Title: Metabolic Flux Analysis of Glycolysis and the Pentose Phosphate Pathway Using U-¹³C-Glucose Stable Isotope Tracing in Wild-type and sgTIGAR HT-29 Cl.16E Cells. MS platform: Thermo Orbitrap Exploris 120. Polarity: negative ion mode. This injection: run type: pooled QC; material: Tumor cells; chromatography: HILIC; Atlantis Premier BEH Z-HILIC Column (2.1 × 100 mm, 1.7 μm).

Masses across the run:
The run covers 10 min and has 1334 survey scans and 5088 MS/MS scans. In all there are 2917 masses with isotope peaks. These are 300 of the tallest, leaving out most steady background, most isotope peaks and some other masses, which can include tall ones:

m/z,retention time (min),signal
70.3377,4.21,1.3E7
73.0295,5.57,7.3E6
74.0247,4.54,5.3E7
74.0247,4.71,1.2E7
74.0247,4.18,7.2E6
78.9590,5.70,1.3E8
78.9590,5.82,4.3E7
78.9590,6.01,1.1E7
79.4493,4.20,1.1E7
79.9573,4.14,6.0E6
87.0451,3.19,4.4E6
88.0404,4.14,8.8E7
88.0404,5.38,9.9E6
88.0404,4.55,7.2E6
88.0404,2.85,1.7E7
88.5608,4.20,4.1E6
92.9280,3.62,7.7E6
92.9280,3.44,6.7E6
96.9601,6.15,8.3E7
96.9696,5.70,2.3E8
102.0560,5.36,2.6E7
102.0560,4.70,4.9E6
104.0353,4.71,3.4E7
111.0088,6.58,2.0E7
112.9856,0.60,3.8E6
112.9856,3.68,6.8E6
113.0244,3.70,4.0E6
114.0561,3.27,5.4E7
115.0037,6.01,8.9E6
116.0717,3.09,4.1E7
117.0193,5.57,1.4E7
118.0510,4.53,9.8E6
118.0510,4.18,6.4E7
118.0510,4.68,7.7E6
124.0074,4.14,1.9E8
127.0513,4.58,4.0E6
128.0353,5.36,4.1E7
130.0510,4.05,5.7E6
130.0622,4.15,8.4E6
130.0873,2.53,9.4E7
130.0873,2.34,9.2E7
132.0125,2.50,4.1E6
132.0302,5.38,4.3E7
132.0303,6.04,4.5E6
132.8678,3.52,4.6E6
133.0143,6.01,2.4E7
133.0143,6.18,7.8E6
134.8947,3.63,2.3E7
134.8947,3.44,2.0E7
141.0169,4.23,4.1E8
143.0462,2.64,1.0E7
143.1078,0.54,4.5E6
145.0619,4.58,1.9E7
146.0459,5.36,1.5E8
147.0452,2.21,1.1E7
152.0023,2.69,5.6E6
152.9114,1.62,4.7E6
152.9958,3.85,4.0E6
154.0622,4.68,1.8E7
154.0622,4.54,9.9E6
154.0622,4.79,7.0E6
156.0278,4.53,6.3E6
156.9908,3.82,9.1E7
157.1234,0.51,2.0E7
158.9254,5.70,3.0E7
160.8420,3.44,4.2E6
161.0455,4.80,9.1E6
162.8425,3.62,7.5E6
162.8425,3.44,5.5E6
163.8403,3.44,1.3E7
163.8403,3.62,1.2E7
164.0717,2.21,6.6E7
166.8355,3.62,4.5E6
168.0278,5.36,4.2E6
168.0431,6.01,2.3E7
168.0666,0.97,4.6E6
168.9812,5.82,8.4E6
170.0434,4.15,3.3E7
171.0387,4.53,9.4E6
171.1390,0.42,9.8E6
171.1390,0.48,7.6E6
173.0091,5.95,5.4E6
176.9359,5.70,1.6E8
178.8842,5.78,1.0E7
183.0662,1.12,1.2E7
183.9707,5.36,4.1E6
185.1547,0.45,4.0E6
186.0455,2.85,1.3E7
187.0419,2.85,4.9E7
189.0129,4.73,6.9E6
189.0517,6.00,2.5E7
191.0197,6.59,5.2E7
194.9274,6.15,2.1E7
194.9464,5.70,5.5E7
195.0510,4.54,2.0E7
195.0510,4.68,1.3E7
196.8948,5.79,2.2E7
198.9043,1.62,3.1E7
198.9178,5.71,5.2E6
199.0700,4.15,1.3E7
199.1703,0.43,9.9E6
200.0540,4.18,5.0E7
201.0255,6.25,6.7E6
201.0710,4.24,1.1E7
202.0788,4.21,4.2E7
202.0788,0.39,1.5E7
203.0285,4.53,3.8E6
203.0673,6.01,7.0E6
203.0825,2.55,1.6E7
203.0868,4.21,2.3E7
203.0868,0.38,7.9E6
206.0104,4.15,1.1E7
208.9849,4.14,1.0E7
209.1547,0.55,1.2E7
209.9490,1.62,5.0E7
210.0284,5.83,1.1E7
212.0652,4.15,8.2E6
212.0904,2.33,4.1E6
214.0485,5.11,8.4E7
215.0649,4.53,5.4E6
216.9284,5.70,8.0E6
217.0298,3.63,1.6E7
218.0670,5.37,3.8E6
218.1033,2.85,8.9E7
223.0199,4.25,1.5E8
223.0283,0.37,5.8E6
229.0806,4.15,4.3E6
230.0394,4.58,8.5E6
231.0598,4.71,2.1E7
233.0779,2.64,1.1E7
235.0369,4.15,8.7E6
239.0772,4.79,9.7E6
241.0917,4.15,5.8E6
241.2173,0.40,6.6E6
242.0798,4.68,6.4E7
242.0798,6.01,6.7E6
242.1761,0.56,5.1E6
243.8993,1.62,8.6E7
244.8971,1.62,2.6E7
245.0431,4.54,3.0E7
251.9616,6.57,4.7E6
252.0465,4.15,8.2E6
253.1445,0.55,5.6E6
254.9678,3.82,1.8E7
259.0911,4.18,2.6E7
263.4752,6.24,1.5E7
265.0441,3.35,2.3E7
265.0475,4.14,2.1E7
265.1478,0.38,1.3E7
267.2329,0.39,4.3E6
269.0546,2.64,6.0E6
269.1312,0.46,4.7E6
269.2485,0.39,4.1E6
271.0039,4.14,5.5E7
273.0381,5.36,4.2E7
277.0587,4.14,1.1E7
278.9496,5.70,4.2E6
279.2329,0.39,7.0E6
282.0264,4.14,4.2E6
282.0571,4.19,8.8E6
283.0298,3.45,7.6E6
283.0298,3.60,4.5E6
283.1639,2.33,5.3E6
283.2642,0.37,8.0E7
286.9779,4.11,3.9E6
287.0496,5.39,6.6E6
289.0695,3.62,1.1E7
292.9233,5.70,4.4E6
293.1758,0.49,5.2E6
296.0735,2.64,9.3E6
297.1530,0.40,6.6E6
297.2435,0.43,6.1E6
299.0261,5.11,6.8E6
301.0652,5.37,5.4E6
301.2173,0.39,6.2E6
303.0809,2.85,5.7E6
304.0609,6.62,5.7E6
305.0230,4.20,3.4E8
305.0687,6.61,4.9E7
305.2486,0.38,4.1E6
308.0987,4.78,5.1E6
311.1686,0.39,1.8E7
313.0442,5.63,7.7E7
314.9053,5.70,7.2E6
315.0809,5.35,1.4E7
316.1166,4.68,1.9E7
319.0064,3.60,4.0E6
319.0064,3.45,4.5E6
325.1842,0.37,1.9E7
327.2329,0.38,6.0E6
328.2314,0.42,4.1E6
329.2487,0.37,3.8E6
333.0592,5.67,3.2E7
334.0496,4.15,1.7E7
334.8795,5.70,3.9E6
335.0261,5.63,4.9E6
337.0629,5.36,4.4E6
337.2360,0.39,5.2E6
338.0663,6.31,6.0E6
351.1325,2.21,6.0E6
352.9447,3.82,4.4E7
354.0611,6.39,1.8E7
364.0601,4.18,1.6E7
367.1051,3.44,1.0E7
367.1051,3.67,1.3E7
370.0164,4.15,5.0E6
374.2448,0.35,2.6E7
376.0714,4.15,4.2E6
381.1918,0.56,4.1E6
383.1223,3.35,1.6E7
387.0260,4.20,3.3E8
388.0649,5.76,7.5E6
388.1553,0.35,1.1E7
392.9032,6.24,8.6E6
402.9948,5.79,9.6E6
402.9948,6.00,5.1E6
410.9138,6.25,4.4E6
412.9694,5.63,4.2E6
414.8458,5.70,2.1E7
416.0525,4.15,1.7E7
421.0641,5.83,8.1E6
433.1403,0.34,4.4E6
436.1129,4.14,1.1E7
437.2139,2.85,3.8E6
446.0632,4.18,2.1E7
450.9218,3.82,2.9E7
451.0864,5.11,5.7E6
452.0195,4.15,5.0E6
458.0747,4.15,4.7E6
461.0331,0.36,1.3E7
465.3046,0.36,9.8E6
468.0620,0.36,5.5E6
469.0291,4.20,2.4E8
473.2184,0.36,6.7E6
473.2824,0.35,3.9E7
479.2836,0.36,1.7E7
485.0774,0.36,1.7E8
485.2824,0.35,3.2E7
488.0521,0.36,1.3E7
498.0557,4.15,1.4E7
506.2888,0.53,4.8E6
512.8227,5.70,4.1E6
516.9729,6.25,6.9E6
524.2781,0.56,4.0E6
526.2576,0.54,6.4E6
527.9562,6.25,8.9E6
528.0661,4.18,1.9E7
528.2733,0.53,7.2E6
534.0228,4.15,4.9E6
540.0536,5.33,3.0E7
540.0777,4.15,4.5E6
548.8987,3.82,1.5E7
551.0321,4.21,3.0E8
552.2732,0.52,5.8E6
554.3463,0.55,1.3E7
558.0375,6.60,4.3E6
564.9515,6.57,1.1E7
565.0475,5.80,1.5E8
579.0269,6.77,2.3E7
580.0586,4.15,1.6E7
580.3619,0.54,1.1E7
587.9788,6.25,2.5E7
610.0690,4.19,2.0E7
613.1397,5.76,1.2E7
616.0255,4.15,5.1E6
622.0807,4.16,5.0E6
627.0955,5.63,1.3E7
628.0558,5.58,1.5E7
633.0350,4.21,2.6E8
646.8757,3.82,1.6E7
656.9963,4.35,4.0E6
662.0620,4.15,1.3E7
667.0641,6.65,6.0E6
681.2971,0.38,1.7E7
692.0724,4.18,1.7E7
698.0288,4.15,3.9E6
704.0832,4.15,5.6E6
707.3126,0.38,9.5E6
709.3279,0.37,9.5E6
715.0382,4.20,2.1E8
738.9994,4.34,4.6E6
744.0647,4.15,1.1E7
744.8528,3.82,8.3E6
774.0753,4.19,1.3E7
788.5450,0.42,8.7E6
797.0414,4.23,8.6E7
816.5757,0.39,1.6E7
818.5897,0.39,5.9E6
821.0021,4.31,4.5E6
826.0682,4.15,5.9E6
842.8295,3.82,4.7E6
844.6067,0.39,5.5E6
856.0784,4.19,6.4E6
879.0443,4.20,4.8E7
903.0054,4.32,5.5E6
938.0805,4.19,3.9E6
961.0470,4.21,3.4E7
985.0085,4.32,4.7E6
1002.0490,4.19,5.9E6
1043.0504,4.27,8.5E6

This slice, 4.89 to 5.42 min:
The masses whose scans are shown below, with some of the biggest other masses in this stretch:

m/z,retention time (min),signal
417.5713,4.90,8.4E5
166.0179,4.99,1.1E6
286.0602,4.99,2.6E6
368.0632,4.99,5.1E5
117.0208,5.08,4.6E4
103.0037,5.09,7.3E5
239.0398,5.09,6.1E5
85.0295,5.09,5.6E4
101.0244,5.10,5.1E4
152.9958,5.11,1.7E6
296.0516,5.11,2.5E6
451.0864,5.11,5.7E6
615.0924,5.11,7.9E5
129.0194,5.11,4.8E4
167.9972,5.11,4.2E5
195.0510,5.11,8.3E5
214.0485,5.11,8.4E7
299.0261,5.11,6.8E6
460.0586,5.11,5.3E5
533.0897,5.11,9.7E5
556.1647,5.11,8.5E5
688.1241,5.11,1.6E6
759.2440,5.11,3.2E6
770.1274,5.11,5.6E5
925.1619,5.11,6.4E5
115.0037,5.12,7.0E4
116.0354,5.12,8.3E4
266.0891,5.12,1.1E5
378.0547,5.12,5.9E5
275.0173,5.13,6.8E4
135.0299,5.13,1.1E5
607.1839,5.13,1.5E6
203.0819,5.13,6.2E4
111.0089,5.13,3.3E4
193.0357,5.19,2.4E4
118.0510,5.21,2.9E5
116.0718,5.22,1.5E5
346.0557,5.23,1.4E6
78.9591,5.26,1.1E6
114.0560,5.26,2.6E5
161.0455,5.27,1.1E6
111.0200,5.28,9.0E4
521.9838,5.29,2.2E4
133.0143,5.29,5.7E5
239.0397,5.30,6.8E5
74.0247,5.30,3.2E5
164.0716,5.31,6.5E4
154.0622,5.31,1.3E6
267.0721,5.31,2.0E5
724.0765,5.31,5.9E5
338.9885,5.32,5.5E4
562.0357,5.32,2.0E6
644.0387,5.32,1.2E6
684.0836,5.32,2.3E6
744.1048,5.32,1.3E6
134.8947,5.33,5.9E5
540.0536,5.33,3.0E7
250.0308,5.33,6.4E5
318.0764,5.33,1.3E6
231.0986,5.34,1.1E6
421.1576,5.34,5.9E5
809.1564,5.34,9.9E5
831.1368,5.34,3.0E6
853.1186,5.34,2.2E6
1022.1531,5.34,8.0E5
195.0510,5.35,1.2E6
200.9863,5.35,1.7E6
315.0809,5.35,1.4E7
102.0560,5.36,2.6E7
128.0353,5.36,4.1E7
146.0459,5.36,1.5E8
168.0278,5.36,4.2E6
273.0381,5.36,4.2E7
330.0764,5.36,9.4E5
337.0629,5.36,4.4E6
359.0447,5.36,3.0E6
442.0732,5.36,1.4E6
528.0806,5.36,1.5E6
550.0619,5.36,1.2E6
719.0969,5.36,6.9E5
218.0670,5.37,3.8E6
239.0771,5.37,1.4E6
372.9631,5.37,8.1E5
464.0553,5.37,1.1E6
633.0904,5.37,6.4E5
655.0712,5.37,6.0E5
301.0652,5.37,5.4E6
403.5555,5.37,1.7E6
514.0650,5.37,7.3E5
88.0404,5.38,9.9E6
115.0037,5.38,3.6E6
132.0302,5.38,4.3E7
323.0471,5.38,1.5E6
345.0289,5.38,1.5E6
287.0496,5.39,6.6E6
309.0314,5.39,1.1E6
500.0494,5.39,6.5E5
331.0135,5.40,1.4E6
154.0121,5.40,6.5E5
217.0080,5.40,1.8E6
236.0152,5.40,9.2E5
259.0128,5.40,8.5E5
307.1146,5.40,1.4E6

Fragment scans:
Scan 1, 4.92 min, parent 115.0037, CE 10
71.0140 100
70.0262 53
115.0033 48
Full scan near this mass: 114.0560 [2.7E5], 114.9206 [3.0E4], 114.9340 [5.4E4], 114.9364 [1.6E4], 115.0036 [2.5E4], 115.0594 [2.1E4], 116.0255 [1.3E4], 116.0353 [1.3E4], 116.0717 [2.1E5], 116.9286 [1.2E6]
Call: Ion formula probably C4H3O4-. A better scan would help confirm this. (p = 0.81) The spectrum may be mixed.
Peak formulas, by exact mass:
71.0140: C3H3O2- (loss of CO2)
115.0033: C4H3O4- precursor

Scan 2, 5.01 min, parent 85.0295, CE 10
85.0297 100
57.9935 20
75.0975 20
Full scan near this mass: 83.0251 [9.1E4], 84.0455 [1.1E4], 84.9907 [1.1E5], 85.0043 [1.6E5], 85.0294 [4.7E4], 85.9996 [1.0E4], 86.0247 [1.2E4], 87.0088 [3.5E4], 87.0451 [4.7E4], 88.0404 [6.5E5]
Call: The ion is C4H5O2-. A better scan would help confirm this. The spectrum may be mixed.

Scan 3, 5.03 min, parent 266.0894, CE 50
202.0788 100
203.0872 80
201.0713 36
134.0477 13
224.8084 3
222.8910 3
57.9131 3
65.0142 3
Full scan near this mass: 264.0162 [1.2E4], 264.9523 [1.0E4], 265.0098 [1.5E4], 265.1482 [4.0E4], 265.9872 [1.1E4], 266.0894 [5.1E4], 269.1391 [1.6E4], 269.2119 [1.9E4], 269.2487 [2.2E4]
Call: Ion formula probably C10H12N5O4-. Much of the strong signal is not assigned to this ion.

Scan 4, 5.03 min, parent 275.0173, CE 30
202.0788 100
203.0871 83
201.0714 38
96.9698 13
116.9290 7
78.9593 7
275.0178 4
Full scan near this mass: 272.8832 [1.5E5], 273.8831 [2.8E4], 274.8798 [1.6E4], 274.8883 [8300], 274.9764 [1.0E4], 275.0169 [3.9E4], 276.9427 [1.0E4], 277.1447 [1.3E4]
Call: The ion is C6H12O10P-. Much of the strong signal is not assigned to this ion.

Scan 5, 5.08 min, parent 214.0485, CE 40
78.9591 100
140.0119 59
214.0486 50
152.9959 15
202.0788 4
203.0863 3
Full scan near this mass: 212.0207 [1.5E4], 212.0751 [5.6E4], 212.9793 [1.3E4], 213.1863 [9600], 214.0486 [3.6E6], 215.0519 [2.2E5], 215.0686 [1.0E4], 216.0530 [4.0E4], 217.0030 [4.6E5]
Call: The ion is C5H13NO6P-. (p = 1.00). Likely class: Glycerophospholipids.
Peak formulas, by exact mass:
78.9591: O3P-
140.0119: C2H7NO4P- (loss of C3H6O2)
152.9959: C3H6O5P- (loss of C2H7NO)
214.0486: C5H13NO6P- precursor

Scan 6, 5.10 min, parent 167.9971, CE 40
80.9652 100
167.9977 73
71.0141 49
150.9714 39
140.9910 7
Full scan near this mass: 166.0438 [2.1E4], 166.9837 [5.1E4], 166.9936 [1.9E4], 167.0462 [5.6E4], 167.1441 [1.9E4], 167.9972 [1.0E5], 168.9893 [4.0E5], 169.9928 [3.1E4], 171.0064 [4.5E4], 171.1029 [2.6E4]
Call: [M-H]- of C3H7NO5S, probably cysteic acid, NC(CS(=O)(=O)O)C(=O)O. (p = 0.80). Likely class: Carboxylic acids and derivatives.
Peak formulas, by exact mass:
71.0141: C3H3O2- (loss of H3NO3S)
80.9652: HO3S- (loss of C3H5NO2)
150.9714: C3H3O5S- (loss of NH3)
167.9977: C3H6NO5S- precursor
Structure candidates for C3H7NO5S [M-H]-, most likely first:
cysteic acid, NC(CS(=O)(=O)O)C(=O)O: 80%
none of these: 20%

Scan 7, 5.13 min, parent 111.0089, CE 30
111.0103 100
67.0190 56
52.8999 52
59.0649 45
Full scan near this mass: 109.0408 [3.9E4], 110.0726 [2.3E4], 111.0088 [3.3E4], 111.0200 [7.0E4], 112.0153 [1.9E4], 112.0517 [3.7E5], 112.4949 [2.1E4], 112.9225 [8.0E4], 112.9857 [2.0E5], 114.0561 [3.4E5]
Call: The ion is C5H3O3-. Possibly formed in the source. The spectrum may be mixed.

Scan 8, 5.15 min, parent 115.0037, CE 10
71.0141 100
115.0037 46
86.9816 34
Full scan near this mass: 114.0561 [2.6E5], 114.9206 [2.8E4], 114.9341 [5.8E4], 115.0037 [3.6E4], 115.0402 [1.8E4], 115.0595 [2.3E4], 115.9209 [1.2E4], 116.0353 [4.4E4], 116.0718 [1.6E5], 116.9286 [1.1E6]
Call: The ion is C4H3O4-. A better scan would help confirm this. (p = 0.98) The spectrum may be mixed.
Peak formulas, by exact mass:
71.0141: C3H3O2- (loss of CO2)
115.0037: C4H3O4- precursor

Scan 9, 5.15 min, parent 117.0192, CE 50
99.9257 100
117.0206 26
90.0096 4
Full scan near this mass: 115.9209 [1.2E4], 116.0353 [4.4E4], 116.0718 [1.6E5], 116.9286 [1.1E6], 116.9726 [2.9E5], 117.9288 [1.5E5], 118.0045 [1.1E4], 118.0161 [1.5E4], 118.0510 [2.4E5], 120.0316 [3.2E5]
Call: The ion is C4H5O4-. The spectrum may be mixed.

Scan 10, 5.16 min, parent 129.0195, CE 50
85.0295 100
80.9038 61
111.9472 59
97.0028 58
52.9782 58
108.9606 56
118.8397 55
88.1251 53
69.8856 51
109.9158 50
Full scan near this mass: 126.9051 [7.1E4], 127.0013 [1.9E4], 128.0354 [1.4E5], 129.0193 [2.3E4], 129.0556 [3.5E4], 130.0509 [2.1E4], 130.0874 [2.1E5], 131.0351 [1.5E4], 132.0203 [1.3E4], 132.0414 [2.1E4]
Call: The ion is C5H5O4-. A better scan would help confirm this. Much of the strong signal is not assigned to this ion. The spectrum may be mixed.

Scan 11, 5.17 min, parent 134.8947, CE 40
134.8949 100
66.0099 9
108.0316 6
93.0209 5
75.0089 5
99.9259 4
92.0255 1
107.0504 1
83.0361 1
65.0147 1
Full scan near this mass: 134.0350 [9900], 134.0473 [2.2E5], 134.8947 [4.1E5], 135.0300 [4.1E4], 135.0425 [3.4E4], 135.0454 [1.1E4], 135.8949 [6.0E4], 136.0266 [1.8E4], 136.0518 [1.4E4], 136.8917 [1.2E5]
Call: Unknown.

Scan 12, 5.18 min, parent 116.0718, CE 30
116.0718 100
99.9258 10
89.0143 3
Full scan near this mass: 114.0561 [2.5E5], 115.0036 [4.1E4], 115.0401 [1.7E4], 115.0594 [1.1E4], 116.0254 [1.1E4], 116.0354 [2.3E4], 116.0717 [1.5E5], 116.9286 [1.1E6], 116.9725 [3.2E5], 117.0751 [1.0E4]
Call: Ion formula probably C5H10NO2-.

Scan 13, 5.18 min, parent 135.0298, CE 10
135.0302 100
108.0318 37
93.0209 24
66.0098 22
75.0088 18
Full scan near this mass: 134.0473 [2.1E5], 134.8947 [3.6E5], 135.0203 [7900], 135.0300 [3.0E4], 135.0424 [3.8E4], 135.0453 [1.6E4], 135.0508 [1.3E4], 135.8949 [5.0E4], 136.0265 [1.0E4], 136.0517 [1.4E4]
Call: The ion is C4H7O5-. The spectrum may be mixed.

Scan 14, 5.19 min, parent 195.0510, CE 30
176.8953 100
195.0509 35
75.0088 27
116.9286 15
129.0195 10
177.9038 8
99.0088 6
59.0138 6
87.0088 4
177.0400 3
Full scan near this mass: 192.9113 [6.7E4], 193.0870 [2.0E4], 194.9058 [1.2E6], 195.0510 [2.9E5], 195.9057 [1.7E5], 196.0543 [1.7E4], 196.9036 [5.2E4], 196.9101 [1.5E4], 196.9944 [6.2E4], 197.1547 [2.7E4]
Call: Ion formula probably C6H11O7-. The spectrum may be mixed.

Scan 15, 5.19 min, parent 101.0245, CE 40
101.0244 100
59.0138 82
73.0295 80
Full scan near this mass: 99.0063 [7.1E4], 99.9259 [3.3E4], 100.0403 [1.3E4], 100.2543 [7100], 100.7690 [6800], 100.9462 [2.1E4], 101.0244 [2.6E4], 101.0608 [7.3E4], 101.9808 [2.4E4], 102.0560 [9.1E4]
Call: The ion is C4H5O3-. A better scan would help confirm this. (p = 0.98) The spectrum may be mixed.
Peak formulas, by exact mass:
59.0138: C2H3O2- (loss of C2H2O)
73.0295: C3H5O2- (loss of CO)
101.0244: C4H5O3- precursor

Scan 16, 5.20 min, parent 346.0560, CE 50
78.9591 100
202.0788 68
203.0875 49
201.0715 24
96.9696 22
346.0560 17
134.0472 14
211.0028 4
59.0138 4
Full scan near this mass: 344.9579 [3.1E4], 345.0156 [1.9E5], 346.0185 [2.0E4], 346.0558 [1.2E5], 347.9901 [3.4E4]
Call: [M-H]- of C10H14N5O7P; best candidate, uncertain: adenosine 5'-monophosphate, Nc1ncnc2c1ncn2C1OC(COP(=O)(O)O)C(O)C1O.

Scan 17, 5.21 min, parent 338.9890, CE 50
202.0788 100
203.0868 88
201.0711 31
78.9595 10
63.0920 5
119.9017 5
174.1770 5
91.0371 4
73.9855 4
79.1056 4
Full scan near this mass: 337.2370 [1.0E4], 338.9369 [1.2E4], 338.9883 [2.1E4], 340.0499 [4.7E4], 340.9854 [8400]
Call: Ion formula probably C6H13O12P2-. Much of the strong signal is not assigned to this ion.

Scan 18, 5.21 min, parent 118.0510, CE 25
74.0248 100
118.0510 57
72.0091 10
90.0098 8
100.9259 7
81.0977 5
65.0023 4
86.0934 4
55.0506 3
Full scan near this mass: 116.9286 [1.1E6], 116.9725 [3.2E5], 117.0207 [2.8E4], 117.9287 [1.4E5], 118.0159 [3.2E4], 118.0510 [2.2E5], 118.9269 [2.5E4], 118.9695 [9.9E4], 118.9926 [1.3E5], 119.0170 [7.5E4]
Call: [M-H]- of C4H9NO3, probably threonine, CC(O)C(N)C(=O)O. (p = 0.78).
Peak formulas, by exact mass:
72.0091: C2H2NO2- (loss of C2H6O)
74.0248: C2H4NO2- glycinate
118.0510: C4H8NO3- precursor
Structure candidates for C4H9NO3 [M-H]-, most likely first:
threonine, CC(O)C(N)C(=O)O: 78%
1-amino-1,3-dihydroxybutan-2-one, CC(O)C(=O)C(N)O: 4%
none of these: 18%

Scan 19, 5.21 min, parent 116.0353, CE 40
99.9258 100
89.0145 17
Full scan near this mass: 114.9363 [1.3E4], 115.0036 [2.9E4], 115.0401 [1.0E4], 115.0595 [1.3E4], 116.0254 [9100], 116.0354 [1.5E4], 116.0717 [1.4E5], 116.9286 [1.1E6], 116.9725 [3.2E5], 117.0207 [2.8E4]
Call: Ion formula probably C4H6NO3-. The spectrum may be mixed.

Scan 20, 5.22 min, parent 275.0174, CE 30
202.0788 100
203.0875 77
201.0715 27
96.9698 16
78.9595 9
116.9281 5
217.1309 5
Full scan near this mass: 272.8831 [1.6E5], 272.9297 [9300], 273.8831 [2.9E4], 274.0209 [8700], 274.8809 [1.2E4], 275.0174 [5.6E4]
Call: The ion is C6H12O10P-. Much of the strong signal is not assigned to this ion.

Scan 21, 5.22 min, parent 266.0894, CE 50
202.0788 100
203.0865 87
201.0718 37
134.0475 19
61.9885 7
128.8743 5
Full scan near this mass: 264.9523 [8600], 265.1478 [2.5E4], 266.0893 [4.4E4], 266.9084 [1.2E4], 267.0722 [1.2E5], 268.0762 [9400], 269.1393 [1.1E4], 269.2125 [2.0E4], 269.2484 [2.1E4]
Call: Ion formula probably C10H12N5O4-. Much of the strong signal is not assigned to this ion.

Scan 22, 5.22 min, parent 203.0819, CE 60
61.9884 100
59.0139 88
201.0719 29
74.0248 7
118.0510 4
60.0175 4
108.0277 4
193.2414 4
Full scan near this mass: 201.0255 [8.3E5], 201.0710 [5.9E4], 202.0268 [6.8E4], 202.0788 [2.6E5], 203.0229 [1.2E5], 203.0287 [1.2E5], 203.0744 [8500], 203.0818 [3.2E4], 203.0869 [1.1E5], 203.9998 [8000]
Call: Low-mass fragments fit 74.0248 C2H4NO2-, 59.0139 C2H3O2-. The spectrum may be mixed.

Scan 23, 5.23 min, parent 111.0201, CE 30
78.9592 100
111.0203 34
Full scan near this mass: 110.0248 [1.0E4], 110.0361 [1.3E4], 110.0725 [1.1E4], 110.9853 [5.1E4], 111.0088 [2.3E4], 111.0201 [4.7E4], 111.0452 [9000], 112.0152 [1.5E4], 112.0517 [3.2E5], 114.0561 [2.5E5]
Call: The ion is C4H3N2O2-. A better scan would help confirm this. Much of the strong signal is not assigned to this ion. The spectrum may be mixed.

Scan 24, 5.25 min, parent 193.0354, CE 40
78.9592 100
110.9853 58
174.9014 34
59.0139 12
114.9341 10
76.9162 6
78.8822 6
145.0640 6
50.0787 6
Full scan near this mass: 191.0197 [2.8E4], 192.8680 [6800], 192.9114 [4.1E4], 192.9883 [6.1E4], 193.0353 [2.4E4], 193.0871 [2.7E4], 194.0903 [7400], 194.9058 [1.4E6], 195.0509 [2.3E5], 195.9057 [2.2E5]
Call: Ion formula probably C6H9O7-. Much of the strong signal is not assigned to this ion. The spectrum may be mixed.

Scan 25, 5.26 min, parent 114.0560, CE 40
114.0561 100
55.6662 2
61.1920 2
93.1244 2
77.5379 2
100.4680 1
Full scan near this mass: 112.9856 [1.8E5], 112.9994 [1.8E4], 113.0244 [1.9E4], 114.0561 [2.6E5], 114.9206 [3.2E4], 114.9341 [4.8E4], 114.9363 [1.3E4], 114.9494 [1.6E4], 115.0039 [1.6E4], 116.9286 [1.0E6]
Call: The ion is C5H8NO2-. A better scan would help confirm this.

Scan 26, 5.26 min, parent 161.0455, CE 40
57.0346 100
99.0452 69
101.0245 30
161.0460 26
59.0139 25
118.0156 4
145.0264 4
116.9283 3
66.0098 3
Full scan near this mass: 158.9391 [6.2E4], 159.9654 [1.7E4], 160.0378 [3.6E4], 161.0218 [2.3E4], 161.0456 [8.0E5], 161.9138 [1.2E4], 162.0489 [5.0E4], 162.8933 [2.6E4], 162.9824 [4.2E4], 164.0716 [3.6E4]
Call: The ion is C6H9O5-. (p = 1.00).
Peak formulas, by exact mass:
57.0346: C3H5O-
59.0139: C2H3O2-
99.0452: C5H7O2- (loss of CH2O3)
101.0245: C4H5O3- (loss of C2H4O2)
161.0460: C6H9O5- precursor

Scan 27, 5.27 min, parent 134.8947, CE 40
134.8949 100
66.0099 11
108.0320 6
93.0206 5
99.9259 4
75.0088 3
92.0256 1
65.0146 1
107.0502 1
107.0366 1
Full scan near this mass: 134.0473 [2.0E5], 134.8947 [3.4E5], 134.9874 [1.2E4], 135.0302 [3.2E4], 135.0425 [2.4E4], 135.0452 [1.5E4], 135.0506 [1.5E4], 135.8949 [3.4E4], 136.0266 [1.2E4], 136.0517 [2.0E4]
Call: No annotation.

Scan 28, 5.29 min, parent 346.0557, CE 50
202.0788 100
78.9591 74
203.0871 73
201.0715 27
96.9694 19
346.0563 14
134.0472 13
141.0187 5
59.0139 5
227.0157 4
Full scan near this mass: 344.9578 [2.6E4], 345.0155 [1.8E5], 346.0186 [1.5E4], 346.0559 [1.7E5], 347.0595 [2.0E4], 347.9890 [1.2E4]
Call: Ion formula probably C10H13N5O7P-. Much of the strong signal is not assigned to this ion.

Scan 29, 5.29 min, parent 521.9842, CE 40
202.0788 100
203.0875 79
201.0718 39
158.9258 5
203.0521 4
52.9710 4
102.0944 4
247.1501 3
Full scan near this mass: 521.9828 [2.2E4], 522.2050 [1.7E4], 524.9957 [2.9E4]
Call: The ion is C10H15N5O14P3-.

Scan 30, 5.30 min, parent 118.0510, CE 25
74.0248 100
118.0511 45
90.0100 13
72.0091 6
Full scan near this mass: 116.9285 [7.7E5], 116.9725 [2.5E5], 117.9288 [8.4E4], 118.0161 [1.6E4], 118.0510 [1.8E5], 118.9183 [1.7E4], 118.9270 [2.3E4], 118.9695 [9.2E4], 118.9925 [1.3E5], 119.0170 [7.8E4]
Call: [M-H]- of C4H9NO3, probably threonine, CC(O)C(N)C(=O)O. (p = 0.79). Likely class: Carboxylic acids and derivatives.
Peak formulas, by exact mass:
72.0091: C2H2NO2- (loss of C2H6O)
74.0248: C2H4NO2- glycinate
118.0511: C4H8NO3- precursor
Structure candidates for C4H9NO3 [M-H]-, most likely first:
threonine, CC(O)C(N)C(=O)O: 79%
1-amino-1,3-dihydroxybutan-2-one, CC(O)C(=O)C(N)O: 4%
none of these: 17%

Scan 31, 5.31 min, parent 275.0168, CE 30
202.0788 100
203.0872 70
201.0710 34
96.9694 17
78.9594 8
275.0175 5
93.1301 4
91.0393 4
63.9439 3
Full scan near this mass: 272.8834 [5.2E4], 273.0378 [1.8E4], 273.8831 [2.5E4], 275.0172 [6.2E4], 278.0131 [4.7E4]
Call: The ion is C6H12O10P-. Much of the strong signal is not assigned to this ion.

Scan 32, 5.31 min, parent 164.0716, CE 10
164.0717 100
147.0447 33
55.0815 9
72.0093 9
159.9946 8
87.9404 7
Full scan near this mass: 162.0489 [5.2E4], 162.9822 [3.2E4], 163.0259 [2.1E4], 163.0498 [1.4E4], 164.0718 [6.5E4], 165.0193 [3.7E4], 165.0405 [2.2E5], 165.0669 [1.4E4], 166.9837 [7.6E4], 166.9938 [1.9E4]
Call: Ion C9H10NO2-, likely [M-H]- of C9H11NO2; structure open. (p = 0.98).
Peak formulas, by exact mass:
72.0093: C2H2NO2- (loss of C7H8)
147.0447: C9H7O2- (loss of NH3)
164.0717: C9H10NO2- precursor
Structure candidates for C9H11NO2 [M-H]-, most likely first:
Phenylalanine, NC(Cc1ccccc1)C(=O)O: 47%
4-(2-aminocyclopropyl)benzene-1,3-diol, NC1CC1c1ccc(O)cc1O: 3%
none of these: 50%

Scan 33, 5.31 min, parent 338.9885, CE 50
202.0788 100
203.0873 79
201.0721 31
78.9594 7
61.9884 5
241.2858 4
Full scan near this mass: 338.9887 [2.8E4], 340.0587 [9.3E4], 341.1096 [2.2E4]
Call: Ion formula probably C6H13O12P2-. Much of the strong signal is not assigned to this ion.

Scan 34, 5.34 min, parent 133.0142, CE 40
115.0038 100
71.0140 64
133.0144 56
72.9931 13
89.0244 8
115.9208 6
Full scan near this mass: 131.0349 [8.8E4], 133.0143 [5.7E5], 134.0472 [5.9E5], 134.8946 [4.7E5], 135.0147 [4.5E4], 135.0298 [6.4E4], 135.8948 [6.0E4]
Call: Putatively Malic acid (C4H6O5, [M-H]-): O=C(O)CC(O)C(=O)O. Class: Organic acids and derivatives / Hydroxy acids and derivatives.
Peak formulas, by exact mass:
71.0140: C3H3O2- (loss of CH2O3)
72.9931: C2HO3- (loss of C2H4O2)
89.0244: C3H5O3- (loss of CO2)
115.0038: C4H3O4- (loss of H2O)
133.0144: C4H5O5- precursor

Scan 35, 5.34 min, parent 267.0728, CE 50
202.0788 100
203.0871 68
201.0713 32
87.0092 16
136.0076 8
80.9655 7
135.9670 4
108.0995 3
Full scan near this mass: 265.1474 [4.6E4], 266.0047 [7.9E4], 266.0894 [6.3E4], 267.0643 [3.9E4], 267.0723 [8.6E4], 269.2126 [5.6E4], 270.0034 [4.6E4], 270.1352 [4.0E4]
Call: Neutral losses: C6H12O6 to 87.0092. Low-mass fragments fit 87.0092 C3H3O3-.

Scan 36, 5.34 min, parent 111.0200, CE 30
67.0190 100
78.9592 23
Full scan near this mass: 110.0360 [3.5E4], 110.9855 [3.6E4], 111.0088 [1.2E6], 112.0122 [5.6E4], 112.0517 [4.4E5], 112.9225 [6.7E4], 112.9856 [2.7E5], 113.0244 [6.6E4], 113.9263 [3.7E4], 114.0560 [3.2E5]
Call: The ion is C4H3N2O2-. Possibly formed in the source. The spectrum may be mixed.

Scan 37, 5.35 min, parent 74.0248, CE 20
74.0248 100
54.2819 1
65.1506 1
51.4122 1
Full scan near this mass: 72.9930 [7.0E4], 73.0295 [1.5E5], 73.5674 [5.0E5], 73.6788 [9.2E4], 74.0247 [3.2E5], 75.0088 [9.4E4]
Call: Ion formula probably C2H4NO2-. Possibly formed in the source. The spectrum may be mixed.

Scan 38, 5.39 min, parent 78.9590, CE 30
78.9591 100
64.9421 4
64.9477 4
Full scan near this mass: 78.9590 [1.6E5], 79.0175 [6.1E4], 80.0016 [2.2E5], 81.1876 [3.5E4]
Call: The ion is O3P-. Possibly formed in the source.

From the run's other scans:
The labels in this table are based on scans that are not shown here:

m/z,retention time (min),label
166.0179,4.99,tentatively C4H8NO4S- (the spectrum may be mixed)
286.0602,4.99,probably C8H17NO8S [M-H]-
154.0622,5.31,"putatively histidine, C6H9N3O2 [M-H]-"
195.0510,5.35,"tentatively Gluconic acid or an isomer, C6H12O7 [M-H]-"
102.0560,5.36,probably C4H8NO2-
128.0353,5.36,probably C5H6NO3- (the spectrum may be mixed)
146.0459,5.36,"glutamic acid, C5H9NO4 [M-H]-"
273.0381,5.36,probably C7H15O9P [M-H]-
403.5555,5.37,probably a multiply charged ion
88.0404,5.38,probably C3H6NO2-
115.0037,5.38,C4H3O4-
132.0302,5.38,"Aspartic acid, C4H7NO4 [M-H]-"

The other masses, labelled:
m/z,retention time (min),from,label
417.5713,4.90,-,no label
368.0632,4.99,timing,probably [M-H+CH3COONa]- of the molecule that gives 286.0602 (C8H17NO8S)
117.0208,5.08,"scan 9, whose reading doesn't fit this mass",no label
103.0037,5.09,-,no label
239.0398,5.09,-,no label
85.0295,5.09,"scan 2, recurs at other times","probably C4H5O2- (the spectrum may be mixed) (perhaps background, or a peak's tail)"
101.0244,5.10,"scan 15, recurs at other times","probably C4H5O3- (the spectrum may be mixed) (perhaps background, or a peak's tail)"
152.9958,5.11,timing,probably an in-source fragment of the molecule that gives 214.0485 (C5H14NO6P)
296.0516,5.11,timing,probably [M-H+CH3COONa]- of the molecule that gives 214.0485 (C5H14NO6P)
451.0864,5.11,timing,probably [2M+Na-2H]- of the molecule that gives 214.0485 (C5H14NO6P)
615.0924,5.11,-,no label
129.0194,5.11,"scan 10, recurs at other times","probably C5H5O4- (the spectrum may be mixed) (perhaps background, or a peak's tail)"
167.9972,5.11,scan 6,"likely cysteic acid, C3H7NO5S [M-H]-"
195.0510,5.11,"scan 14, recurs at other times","tentatively C6H11O7- (the spectrum may be mixed) (perhaps background, or a peak's tail)"
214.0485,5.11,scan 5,"C5H13NO6P-, which with 296.0516, 451.0864 and 152.9958 fits [M-H]- of C5H14NO6P"
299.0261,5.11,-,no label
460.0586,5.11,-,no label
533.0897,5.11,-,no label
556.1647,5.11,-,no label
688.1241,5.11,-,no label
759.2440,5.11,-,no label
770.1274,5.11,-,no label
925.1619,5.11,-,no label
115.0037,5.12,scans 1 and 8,tentatively C4H3O4- (the spectrum may be mixed)
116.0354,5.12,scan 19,tentatively C4H6NO3- (the spectrum may be mixed)
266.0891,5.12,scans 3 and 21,tentatively C10H12N5O4- (the spectrum may be mixed)
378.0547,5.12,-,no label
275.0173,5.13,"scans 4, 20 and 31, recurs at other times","probably C6H12O10P- (the spectrum may be mixed) (perhaps background, or a peak's tail)"
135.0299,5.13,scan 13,probably C4H7O5- (the spectrum may be mixed)
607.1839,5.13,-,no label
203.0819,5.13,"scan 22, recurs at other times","no label (perhaps background, or a peak's tail)"
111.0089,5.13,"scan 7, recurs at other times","probably C5H3O3- (the spectrum may be mixed) (perhaps background, or a peak's tail)"
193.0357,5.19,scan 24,tentatively C6H9O7- (the spectrum may be mixed)
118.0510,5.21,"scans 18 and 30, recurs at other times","likely threonine, C4H9NO3 [M-H]- (perhaps background, or a peak's tail)"
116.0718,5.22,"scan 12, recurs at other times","tentatively C5H10NO2- (perhaps background, or a peak's tail)"
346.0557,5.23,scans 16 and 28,"tentatively adenosine 5'-monophosphate, C10H14N5O7P [M-H]-"
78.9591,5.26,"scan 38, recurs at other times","probably O3P- (perhaps background, or a peak's tail)"
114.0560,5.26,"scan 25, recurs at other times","probably C5H8NO2- (perhaps background, or a peak's tail)"
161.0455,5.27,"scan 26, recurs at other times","C6H9O5- (perhaps background, or a peak's tail)"
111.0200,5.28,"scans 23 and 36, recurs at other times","probably C4H3N2O2- (the spectrum may be mixed) (perhaps background, or a peak's tail)"
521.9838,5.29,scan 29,probably C10H15N5O14P3-
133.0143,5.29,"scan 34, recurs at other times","putatively Malic acid, C4H6O5 [M-H]- (perhaps background, or a peak's tail)"
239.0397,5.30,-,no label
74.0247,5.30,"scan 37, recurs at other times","tentatively C2H4NO2- (the spectrum may be mixed) (perhaps background, or a peak's tail)"
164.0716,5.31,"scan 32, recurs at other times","probably C9H11NO2 [M-H]- (perhaps background, or a peak's tail)"
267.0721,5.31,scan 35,no label
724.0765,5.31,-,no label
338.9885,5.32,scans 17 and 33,tentatively C6H13O12P2- (the spectrum may be mixed)
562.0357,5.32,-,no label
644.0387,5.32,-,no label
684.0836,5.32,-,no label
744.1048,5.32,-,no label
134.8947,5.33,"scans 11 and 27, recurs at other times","no label (perhaps background, or a peak's tail)"
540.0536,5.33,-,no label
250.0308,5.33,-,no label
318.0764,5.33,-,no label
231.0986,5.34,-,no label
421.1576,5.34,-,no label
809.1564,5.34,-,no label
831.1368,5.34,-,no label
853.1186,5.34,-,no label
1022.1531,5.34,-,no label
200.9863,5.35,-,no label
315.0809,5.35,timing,probably [2M+Na-2H]- of the molecule that gives 146.0459 (glutamic acid)
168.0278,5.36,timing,probably [M+Na-2H]- of the molecule that gives 146.0459 (glutamic acid)
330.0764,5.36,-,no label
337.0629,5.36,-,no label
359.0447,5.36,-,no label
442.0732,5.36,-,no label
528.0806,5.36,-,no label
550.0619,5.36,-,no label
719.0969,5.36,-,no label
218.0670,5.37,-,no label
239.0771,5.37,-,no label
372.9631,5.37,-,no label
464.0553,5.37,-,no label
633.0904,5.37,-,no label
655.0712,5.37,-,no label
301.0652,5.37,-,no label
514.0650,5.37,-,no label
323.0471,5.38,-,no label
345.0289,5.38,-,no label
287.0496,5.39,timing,probably [2M+Na-2H]- of the molecule that gives 132.0302 (Aspartic acid)
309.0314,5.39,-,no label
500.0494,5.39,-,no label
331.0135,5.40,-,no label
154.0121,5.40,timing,probably [M+Na-2H]- of the molecule that gives 132.0302 (Aspartic acid)
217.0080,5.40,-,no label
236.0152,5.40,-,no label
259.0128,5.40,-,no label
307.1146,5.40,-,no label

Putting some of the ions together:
- At 4.99 min, 2 masses probably come from one molecule, C8H17NO8S: 286.0602 [M-H]- and 368.0632 [M-H+CH3COONa]-.
- At 5.11 min, 4 masses probably come from one molecule, C5H14NO6P: 214.0485 [M-H]-, 296.0516 [M-H+CH3COONa]-, 451.0864 [2M+Na-2H]- and 152.9958 fragment.
- At 5.36 min, 3 masses probably come from one molecule, glutamic acid (C5H9NO4): 146.0459 [M-H]-, 168.0278 [M+Na-2H]- and 315.0809 [2M+Na-2H]-.
- At 5.38 min, 3 masses probably come from one molecule, Aspartic acid (C4H7NO4): 132.0302 [M-H]-, 154.0121 [M+Na-2H]- and 287.0496 [2M+Na-2H]-.